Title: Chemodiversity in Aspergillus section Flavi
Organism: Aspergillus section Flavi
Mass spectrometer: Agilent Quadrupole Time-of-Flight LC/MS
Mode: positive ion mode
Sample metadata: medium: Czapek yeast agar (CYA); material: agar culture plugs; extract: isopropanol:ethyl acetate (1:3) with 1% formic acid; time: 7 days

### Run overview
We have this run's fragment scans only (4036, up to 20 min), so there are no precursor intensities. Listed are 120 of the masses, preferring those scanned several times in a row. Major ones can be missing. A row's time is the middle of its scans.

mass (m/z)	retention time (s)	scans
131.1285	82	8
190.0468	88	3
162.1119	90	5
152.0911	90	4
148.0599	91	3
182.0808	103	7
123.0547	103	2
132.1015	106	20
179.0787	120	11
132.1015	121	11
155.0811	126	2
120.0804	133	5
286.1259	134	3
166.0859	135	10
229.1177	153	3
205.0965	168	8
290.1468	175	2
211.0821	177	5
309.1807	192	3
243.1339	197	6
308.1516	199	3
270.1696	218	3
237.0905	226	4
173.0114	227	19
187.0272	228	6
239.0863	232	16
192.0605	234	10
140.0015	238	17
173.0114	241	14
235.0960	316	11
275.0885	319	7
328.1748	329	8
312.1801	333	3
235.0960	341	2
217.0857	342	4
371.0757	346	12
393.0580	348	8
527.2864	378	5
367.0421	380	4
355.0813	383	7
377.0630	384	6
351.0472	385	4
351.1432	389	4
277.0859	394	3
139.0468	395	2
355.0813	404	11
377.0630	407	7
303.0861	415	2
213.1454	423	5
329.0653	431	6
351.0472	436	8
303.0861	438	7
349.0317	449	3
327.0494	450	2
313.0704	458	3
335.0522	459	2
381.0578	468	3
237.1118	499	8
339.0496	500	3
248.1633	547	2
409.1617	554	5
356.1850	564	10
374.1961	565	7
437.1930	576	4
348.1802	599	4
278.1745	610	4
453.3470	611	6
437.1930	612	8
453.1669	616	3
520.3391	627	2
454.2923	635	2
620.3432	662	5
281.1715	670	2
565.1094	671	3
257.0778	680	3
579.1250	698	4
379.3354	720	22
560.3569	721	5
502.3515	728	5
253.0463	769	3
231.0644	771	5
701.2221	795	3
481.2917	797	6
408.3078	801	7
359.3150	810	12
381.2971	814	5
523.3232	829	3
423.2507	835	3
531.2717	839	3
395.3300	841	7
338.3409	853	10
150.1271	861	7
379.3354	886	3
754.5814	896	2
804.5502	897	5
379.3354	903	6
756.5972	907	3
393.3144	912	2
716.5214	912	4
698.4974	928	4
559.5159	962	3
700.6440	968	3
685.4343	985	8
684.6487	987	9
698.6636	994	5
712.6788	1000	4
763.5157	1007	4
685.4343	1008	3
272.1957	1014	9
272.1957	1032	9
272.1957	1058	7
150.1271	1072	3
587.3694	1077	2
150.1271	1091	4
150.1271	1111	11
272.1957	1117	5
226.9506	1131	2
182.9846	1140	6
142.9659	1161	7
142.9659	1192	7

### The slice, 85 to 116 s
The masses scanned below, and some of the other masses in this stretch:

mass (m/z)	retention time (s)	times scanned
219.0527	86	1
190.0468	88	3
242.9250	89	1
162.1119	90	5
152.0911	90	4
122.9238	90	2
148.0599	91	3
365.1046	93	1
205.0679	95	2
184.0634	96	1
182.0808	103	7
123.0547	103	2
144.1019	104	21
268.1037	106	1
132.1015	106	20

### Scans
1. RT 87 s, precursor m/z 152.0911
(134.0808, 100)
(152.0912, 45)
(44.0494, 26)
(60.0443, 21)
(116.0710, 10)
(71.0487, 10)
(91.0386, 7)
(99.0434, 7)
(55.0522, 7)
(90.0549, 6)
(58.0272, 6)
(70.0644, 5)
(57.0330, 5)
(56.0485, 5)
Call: Level 3: related to the [M+H]+ ion of Kanosamine, NC(C(O)C=O)C(O)C(O)CO, with -CO (-27.9949 Da). Ion C5H14NO4+, neutral C5H13NO4. The formula is firmer than the structure.
Annotated peaks:
  44.0494 C2H6N+ (loss of C3H8O4)
  56.0485 C3H6N+
  57.0330 C3H5O+
  60.0443 C2H6NO+ (loss of C3H8O3)
  70.0644 C4H8N+
  71.0487 C4H7O+
  90.0549 C3H8NO2+ (loss of C2H6O2)
  99.0434 C5H7O2+ (loss of 2 H2O + NH3)
  116.0710 C5H10NO2+ (loss of 2 H2O)
  134.0808 C5H12NO3+ (loss of H2O)
  152.0912 C5H14NO4+ (precursor)

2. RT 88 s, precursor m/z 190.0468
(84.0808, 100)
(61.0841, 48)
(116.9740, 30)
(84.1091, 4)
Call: Elutes with scan 1, and the two masses fit one molecule, C5H13NO4, as [M+H]+ there and [M+K]+ here. The ion is then C5H13KNO4+.

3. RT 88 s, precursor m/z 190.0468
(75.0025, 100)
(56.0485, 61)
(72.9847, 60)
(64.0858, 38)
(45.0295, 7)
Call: Comes out with scan 1, and the two masses fit one molecule, C5H13NO4, as [M+H]+ there and [M+K]+ here. That would make the ion C5H13KNO4+.

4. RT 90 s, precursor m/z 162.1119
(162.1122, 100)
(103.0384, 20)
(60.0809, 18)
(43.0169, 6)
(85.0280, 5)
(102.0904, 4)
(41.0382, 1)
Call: Ion formula C7H16NO3+; adduct and structure open. (p = 1.00). Likely class: Organonitrogen compounds.
Annotated peaks:
  41.0382 C3H5+ (loss of C4H11NO3)
  43.0169 C2H3O+ (loss of C5H13NO2)
  60.0809 C3H10N+ (loss of C4H6O3)
  85.0280 C4H5O2+
  102.0904 C5H12NO+ (loss of C2H4O2)
  103.0384 C4H7O3+ (loss of C3H9N)
  162.1122 C7H16NO3+ (precursor)

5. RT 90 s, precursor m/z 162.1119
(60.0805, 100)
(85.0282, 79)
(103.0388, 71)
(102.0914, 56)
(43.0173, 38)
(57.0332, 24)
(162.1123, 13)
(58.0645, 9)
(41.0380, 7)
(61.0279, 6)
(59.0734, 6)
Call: Ion formula C7H16NO3+; adduct and structure open. (p = 1.00). Likely class: Organonitrogen compounds.
Annotated peaks:
  41.0380 C3H5+ (loss of C4H11NO3)
  43.0173 C2H3O+ (loss of C5H13NO2)
  57.0332 C3H5O+ (loss of C4H11NO2)
  58.0645 C3H8N+ (loss of C4H8O3)
  60.0805 C3H10N+ (loss of C4H6O3)
  61.0279 C2H5O2+ (loss of C5H11NO)
  85.0282 C4H5O2+
  102.0914 C5H12NO+ (loss of C2H4O2)
  103.0388 C4H7O3+ (loss of C3H9N)
  162.1123 C7H16NO3+ (precursor)

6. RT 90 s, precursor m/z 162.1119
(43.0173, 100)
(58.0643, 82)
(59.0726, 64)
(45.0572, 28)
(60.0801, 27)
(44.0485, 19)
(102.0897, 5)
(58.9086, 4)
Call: Ion formula C7H16NO3+; adduct and structure open. (p = 1.00). Likely class: Organonitrogen compounds.
Annotated peaks:
  43.0173 C2H3O+ (loss of C5H13NO2)
  44.0485 C2H6N+ (loss of C5H10O3)
  58.0643 C3H8N+ (loss of C4H8O3)
  60.0801 C3H10N+ (loss of C4H6O3)

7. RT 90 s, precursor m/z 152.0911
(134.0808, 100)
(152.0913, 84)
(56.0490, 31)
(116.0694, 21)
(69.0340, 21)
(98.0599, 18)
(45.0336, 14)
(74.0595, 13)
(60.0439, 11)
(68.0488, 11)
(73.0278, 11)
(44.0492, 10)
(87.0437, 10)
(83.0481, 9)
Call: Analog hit: Kanosamine | NC(C(O)C=O)C(O)C(O)CO | [M+H]+ | delta -27.9949 | -CO. So [M+H]+ of C5H13NO4. The scaffold is a hypothesis.
Annotated peaks:
  44.0492 C2H6N+ (loss of C3H8O4)
  45.0336 C2H5O+ (loss of C3H9NO3)
  56.0490 C3H6N+
  60.0439 C2H6NO+ (loss of C3H8O3)
  68.0488 C4H6N+
  69.0340 C4H5O+
  73.0278 C3H5O2+
  74.0595 C3H8NO+ (loss of C2H6O3)
  87.0437 C4H7O2+
  98.0599 C5H8NO+ (loss of 3 H2O)
  134.0808 C5H12NO3+ (loss of H2O)
  152.0913 C5H14NO4+ (precursor)

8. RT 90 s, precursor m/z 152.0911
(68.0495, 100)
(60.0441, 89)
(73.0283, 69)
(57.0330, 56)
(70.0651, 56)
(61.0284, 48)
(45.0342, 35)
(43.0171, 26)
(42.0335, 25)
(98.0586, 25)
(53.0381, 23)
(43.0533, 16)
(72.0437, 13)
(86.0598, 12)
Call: Ion formula C5H14NO4+; adduct and structure open. (p = 1.00). Likely class: Organooxygen compounds.
Annotated peaks:
  42.0335 C2H4N+
  43.0171 C2H3O+
  43.0533 C3H7+ (loss of C2H7NO4)
  45.0342 C2H5O+ (loss of C3H9NO3)
  53.0381 C4H5+
  57.0330 C3H5O+
  60.0441 C2H6NO+ (loss of C3H8O3)
  61.0284 C2H5O2+ (loss of C3H9NO2)
  68.0495 C4H6N+
  70.0651 C4H8N+
  72.0437 C3H6NO+
  73.0283 C3H5O2+
  86.0598 C4H8NO+

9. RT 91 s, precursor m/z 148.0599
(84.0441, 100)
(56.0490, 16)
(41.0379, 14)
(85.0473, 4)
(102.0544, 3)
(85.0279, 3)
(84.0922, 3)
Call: Neutral formula C5H9NO4 ([M+H]+); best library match glutamic acid, SMILES NC(CCC(=O)O)C(=O)O. Belongs to Organic acids and derivatives > Carboxylic acids and derivatives.
Annotated peaks:
  41.0379 C3H5+ (loss of C2H5NO4)
  56.0490 C3H6N+ (loss of C2H4O4)
  84.0441 C4H6NO+ (loss of CH2O2 + H2O)
  85.0279 C4H5O2+ (loss of CH5NO2)
  102.0544 C4H8NO2+ (loss of CH2O2)

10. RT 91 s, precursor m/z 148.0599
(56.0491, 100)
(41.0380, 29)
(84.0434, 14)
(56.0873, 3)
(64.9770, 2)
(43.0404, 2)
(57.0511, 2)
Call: Ion formula C5H10NO4+; adduct and structure open. (p = 1.00). Likely class: Carboxylic acids and derivatives.
Annotated peaks:
  41.0380 C3H5+ (loss of C2H5NO4)
  56.0491 C3H6N+ (loss of C2H4O4)
  84.0434 C4H6NO+ (loss of CH2O2 + H2O)

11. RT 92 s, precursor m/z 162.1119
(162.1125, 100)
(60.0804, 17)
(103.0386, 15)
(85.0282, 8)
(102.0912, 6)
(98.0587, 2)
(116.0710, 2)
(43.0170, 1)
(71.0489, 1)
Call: Ion formula C7H16NO3+; adduct and structure open. (p = 1.00). Likely class: Organonitrogen compounds.
Annotated peaks:
  43.0170 C2H3O+ (loss of C5H13NO2)
  60.0804 C3H10N+ (loss of C4H6O3)
  71.0489 C4H7O+ (loss of C3H9NO2)
  85.0282 C4H5O2+
  102.0912 C5H12NO+ (loss of C2H4O2)
  103.0386 C4H7O3+ (loss of C3H9N)
  116.0710 C5H10NO2+ (loss of C2H6O)
  162.1125 C7H16NO3+ (precursor)

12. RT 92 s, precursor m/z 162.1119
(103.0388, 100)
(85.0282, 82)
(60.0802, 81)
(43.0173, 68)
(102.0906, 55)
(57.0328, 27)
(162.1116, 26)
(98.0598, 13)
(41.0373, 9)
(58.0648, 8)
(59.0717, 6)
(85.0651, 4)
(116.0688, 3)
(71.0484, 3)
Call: Ion formula C7H16NO3+; adduct and structure open. (p = 1.00). Likely class: Organonitrogen compounds.
Annotated peaks:
  43.0173 C2H3O+ (loss of C5H13NO2)
  57.0328 C3H5O+ (loss of C4H11NO2)
  58.0648 C3H8N+ (loss of C4H8O3)
  60.0802 C3H10N+ (loss of C4H6O3)
  85.0282 C4H5O2+
  98.0598 C5H8NO+
  102.0906 C5H12NO+ (loss of C2H4O2)
  103.0388 C4H7O3+ (loss of C3H9N)
  162.1116 C7H16NO3+ (precursor)

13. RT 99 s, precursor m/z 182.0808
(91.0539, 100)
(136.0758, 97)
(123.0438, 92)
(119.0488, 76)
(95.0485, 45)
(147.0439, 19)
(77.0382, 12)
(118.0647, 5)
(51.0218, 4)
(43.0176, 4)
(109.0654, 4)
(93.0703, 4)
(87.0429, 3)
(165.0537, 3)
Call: [M+H]+, C9H11NO3, NC(Cc1ccc(O)cc1)C(=O)O, Tyrosine [level 2]. Belongs to Organic acids and derivatives / Carboxylic acids and derivatives.
Annotated peaks:
  91.0539 C7H7+ benzyl/tropylium
  95.0485 C6H7O+ from *c1ccc(O)cc1
  118.0647 C8H8N+ (loss of CH2O2 + H2O)
  119.0488 C8H7O+ (loss of CH5NO2)
  123.0438 C7H7O2+ (loss of C2H5NO)
  136.0758 C8H10NO+ tyrosine immonium
  147.0439 C9H7O2+ (loss of H2O + NH3)

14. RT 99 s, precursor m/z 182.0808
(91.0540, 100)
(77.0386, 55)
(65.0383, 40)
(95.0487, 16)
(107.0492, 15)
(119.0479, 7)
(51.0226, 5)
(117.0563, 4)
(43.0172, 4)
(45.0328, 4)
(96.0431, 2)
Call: Ion formula C9H12NO3+; adduct and structure open. (p = 1.00).
Annotated peaks:
  51.0226 C4H3+ (loss of C5H9NO3)
  65.0383 C5H5+ (loss of C4H7NO3)
  77.0386 C6H5+ (loss of C3H7NO3)
  91.0540 C7H7+ (loss of C2H5NO3)
  95.0487 C6H7O+ (loss of C3H5NO2)
  107.0492 C7H7O+ (loss of C2H5NO2)

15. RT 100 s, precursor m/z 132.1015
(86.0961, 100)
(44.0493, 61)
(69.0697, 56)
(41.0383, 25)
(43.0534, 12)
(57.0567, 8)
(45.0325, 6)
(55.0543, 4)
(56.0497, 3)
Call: Tentative: Isoleucine (C6H13NO2, [M+H]+), CCC(C)C(N)C(=O)O, or a close isomer. The isomer Norleucine (CCCCC(N)C(=O)O) fits about as well. Belongs to Carboxylic acids and derivatives.
Annotated peaks:
  41.0383 C3H5+ (loss of C3H9NO2)
  44.0493 C2H6N+ (loss of C4H8O2)
  45.0325 C2H5O+ (loss of C4H9NO)
  55.0543 C4H7+ (loss of C2H7NO2)
  56.0497 C3H6N+ (loss of C3H8O2)
  69.0697 C5H9+ (loss of CH5NO2)
  86.0961 C5H12N+ (loss of CH2O2)

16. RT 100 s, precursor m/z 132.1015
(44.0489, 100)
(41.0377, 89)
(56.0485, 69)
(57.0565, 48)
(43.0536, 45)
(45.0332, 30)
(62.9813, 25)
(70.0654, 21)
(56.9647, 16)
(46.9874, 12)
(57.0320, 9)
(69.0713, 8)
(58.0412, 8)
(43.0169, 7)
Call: Likely formula C6H13NO2 ([M+H]+, ion C6H14NO2+). (p = 0.97). Likely class: Carboxylic acids and derivatives.
Chance of each structure for C6H13NO2 [M+H]+:
  0.39 Leucine, CC(C)CC(N)C(=O)O
  0.20 Isoleucine, CCC(C)C(N)C(=O)O
  0.41 not listed
Annotated peaks:
  41.0377 C3H5+ (loss of C3H9NO2)
  43.0169 C2H3O+ (loss of C4H11NO)
  43.0536 C3H7+ (loss of C3H7NO2)
  44.0489 C2H6N+ (loss of C4H8O2)
  45.0332 C2H5O+ (loss of C4H9NO)
  56.0485 C3H6N+ (loss of C3H8O2)
  70.0654 C4H8N+ (loss of C2H6O2)

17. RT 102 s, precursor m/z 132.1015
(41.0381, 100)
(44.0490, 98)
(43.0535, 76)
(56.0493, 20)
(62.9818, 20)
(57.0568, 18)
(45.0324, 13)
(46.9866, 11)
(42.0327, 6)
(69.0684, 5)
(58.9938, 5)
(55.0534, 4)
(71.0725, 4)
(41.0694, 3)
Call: Likely formula C6H13NO2 ([M+H]+, ion C6H14NO2+). (p = 0.99). Likely class: Carboxylic acids and derivatives.
Chance of each structure for C6H13NO2 [M+H]+:
  0.40 Leucine, CC(C)CC(N)C(=O)O
  0.20 Isoleucine, CCC(C)C(N)C(=O)O
  0.40 not listed
Annotated peaks:
  41.0381 C3H5+ (loss of C3H9NO2)
  43.0535 C3H7+ (loss of C3H7NO2)
  44.0490 C2H6N+ (loss of C4H8O2)
  55.0534 C4H7+ (loss of C2H7NO2)
  56.0493 C3H6N+ (loss of C3H8O2)

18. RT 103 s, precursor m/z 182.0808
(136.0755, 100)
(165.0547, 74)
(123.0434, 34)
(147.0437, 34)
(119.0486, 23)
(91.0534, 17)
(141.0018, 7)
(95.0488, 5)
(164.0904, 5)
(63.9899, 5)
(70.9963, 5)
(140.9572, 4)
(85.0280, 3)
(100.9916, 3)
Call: [M+H]+ of Tyrosine (C9H11NO3); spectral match. c1(CC(N)C(=O)O)ccc(O)cc1. Belongs to Organic acids and derivatives > Carboxylic acids and derivatives.
Annotated peaks:
  91.0534 C7H7+ (loss of C2H5NO3)
  95.0488 C6H7O+ (loss of C3H5NO2)
  119.0486 C8H7O+ (loss of CH5NO2)
  123.0434 C7H7O2+ (loss of C2H5NO)
  136.0755 C8H10NO+ (loss of CH2O2)
  147.0437 C9H7O2+ (loss of H2O + NH3)
  165.0547 C9H9O3+ (loss of NH3)

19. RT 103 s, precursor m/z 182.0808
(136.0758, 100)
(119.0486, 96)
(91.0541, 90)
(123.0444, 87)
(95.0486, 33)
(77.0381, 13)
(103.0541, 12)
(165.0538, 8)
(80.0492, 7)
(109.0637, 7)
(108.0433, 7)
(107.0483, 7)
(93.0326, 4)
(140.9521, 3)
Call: C9H11NO3, seen as [M+H]+. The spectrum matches Tyrosine, NC(Cc1ccc(O)cc1)C(=O)O (MSI level 2). Belongs to Carboxylic acids and derivatives.
Annotated peaks:
  77.0381 C6H5+ phenyl
  91.0541 C7H7+ benzyl/tropylium
  95.0486 C6H7O+ from *c1ccc(O)cc1
  107.0483 C7H7O+ hydroxybenzyl
  119.0486 C8H7O+ (loss of CH5NO2)
  123.0444 C7H7O2+ (loss of C2H5NO)
  136.0758 C8H10NO+ tyrosine immonium

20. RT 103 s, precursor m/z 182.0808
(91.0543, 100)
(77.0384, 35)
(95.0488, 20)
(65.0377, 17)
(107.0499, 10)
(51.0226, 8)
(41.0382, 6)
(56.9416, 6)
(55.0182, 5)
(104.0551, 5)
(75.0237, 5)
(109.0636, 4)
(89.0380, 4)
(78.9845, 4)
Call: Tentative: Tyrosine (C9H11NO3, [M+H]+), NC(Cc1ccc(O)cc1)C(=O)O, or a close isomer. Belongs to Organic acids and derivatives > Carboxylic acids and derivatives.
Annotated peaks:
  51.0226 C4H3+ (loss of C5H9NO3)
  65.0377 C5H5+ (loss of C4H7NO3)
  77.0384 C6H5+ (loss of C3H7NO3)
  91.0543 C7H7+ (loss of C2H5NO3)
  95.0488 C6H7O+ (loss of C3H5NO2)
  107.0499 C7H7O+ (loss of C2H5NO2)

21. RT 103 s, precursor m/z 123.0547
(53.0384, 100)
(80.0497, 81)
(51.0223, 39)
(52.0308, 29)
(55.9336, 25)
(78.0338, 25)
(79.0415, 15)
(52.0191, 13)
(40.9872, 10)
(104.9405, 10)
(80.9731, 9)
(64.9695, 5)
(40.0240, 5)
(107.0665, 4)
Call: Formula C6H6N2O, ion [M+H]+. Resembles Nicotinamide (N=C(O)c1cccnc1) but not peak for peak; possibly an isomer. Class: Organoheterocyclic compounds > Pyridines and derivatives.
Annotated peaks:
  51.0223 C4H3+ (loss of C2H4N2O)
  52.0191 C3H2N+ (loss of C3H5NO)
  53.0384 C4H5+ (loss of C2H2N2O)
  78.0338 C5H4N+ (loss of CH3NO)
  79.0415 C5H5N+•
  80.0497 C5H6N+ (loss of HNCO)

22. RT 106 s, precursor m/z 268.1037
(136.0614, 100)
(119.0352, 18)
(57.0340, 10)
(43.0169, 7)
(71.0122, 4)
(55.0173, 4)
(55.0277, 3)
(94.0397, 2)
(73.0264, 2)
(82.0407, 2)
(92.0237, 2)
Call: Putatively Adenosine (C10H13N5O4, [M+H]+): n1cnc(N)c2ncn(C3OC(CO)C(O)C3O)c12. Compound class: Nucleosides, nucleotides, and analogues / Purine nucleosides.
Annotated peaks:
  55.0173 C3H3O+
  57.0340 C3H5O+
  92.0237 C4H2N3+ (loss of C6H12N2O4)
  94.0397 C4H4N3+ (loss of C6H10N2O4)
  119.0352 C5H3N4+ (loss of C5H11NO4)
  136.0614 C5H6N5+ protonated adenine

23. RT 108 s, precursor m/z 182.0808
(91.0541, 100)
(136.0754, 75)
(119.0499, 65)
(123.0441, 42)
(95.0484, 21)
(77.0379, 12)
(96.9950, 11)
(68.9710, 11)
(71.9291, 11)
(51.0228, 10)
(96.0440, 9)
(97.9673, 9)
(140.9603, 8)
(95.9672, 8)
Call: [M+H]+ of C9H11NO3. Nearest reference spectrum Tyrosine, NC(Cc1ccc(O)cc1)C(=O)O; the fit is partial, so an isomer is as likely. Compound class: Organic acids and derivatives / Carboxylic acids and derivatives.
Annotated peaks:
  77.0379 C6H5+ (loss of C3H7NO3)
  91.0541 C7H7+ (loss of C2H5NO3)
  95.0484 C6H7O+ (loss of C3H5NO2)
  119.0499 C8H7O+ (loss of CH5NO2)
  123.0441 C7H7O2+ (loss of C2H5NO)
  136.0754 C8H10NO+ (loss of CH2O2)

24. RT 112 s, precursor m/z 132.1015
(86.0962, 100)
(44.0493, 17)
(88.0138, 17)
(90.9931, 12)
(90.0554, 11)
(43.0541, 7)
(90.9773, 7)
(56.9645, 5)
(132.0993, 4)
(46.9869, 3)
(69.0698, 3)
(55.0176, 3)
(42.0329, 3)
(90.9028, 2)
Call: Likely formula C6H13NO2 ([M+H]+, ion C6H14NO2+). (p = 0.97). Likely class: Carboxylic acids and derivatives.
Chance of each structure for C6H13NO2 [M+H]+:
  0.42 Leucine, CC(C)CC(N)C(=O)O
  0.04 Isoleucine, CCC(C)C(N)C(=O)O
  0.54 not listed
Annotated peaks:
  43.0541 C3H7+ (loss of C3H7NO2)
  44.0493 C2H6N+ (loss of C4H8O2)
  86.0962 C5H12N+ (loss of CH2O2)
  90.0554 C3H8NO2+ (loss of C3H6)

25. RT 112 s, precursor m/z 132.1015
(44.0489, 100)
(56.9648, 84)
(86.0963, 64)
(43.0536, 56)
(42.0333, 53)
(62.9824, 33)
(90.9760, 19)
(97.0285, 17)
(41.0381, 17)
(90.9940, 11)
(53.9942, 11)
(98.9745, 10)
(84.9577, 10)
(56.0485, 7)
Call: [M+H]+ of C6H13NO2; a weak lead is Leucine, CC(C)CC(N)C(=O)O or something close to it. (p = 0.63). Likely class: Carboxylic acids and derivatives. A better scan would help confirm this.
Annotated peaks:
  41.0381 C3H5+ (loss of C3H9NO2)
  42.0333 C2H4N+ (loss of C4H10O2)
  43.0536 C3H7+ (loss of C3H7NO2)
  44.0489 C2H6N+ (loss of C4H8O2)
  56.0485 C3H6N+ (loss of C3H8O2)
  86.0963 C5H12N+ (loss of CH2O2)

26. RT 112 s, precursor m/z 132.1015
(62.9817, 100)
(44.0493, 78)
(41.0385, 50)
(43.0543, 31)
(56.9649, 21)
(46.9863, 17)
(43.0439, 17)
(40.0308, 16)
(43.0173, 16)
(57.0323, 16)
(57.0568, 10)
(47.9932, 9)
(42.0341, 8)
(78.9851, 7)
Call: [M+H]+ of C6H13NO2; a weak lead is Leucine, CC(C)CC(N)C(=O)O or something close to it. (p = 0.62). Likely class: Carboxylic acids and derivatives.
Annotated peaks:
  41.0385 C3H5+ (loss of C3H9NO2)
  42.0341 C2H4N+ (loss of C4H10O2)
  43.0173 C2H3O+ (loss of C4H11NO)
  43.0543 C3H7+ (loss of C3H7NO2)
  44.0493 C2H6N+ (loss of C4H8O2)

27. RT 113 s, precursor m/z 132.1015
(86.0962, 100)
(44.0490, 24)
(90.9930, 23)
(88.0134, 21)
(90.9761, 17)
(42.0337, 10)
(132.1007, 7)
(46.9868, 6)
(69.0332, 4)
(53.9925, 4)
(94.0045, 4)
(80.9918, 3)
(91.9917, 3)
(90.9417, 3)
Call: [M+H]+ of C6H13NO2; a weak lead is Leucine, CC(C)CC(N)C(=O)O or something close to it. (p = 0.51). Likely class: Carboxylic acids and derivatives. A better scan would help confirm this.
Annotated peaks:
  42.0337 C2H4N+ (loss of C4H10O2)
  44.0490 C2H6N+ (loss of C4H8O2)
  69.0332 C4H5O+
  86.0962 C5H12N+ (loss of CH2O2)
  132.1007 C6H14NO2+ (precursor)

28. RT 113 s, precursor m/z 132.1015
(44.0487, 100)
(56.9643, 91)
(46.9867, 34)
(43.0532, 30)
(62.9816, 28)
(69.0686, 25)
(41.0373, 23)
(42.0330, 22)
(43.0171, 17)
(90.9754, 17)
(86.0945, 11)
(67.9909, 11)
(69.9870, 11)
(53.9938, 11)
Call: Ion formula C6H14NO2+; adduct and structure open. A better scan would help confirm this.

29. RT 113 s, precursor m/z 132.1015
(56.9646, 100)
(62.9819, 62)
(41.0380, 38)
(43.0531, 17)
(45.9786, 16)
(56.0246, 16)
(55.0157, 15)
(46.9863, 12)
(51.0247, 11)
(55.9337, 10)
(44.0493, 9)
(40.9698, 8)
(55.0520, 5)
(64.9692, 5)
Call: Ion formula C6H14NO2+; adduct and structure open. A better scan would help confirm this. Much of the strong signal is not assigned to this ion.

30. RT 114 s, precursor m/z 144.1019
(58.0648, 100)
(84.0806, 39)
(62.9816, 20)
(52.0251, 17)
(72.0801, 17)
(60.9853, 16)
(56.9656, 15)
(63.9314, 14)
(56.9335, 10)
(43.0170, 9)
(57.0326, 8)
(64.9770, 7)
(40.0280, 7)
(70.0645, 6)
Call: Best ion formula, uncertain: C7H14NO2+. (p = 0.83).
Annotated peaks:
  43.0170 C2H3O+ (loss of C5H11NO)
  57.0326 C3H5O+ (loss of C4H9NO)
  58.0648 C3H8N+ (loss of C4H6O2)
  70.0645 C4H8N+ (loss of C3H6O2)
  72.0801 C4H10N+ (loss of C3H4O2)
  84.0806 C5H10N+ (loss of C2H4O2)

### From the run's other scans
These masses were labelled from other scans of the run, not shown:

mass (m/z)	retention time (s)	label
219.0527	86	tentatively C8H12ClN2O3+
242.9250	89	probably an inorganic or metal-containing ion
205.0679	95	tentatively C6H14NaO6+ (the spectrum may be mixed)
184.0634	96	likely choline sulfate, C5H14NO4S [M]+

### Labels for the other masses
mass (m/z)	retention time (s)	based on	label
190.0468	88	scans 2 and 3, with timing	probably [M+K]+ of the molecule that gives 152.0911 (C5H13NO4)
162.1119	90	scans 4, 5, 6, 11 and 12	C7H16NO3+
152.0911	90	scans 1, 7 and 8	probably C5H13NO4 [M+H]+
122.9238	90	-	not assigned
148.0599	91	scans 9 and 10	putatively glutamic acid, C5H9NO4 [M+H]+
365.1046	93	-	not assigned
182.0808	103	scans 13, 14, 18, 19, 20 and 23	putatively Tyrosine, C9H11NO3 [M+H]+
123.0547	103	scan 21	tentatively Nicotinamide or an isomer, C6H6N2O [M+H]+
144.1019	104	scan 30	tentatively C7H14NO2+
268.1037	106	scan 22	putatively Adenosine, C10H13N5O4 [M+H]+
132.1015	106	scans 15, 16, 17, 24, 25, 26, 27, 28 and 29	tentatively Isoleucine or an isomer, C6H13NO2 [M+H]+

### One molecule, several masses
- At 90 s, 2 masses probably come from one molecule, C5H13NO4: 152.0911 [M+H]+ and 190.0468 [M+K]+.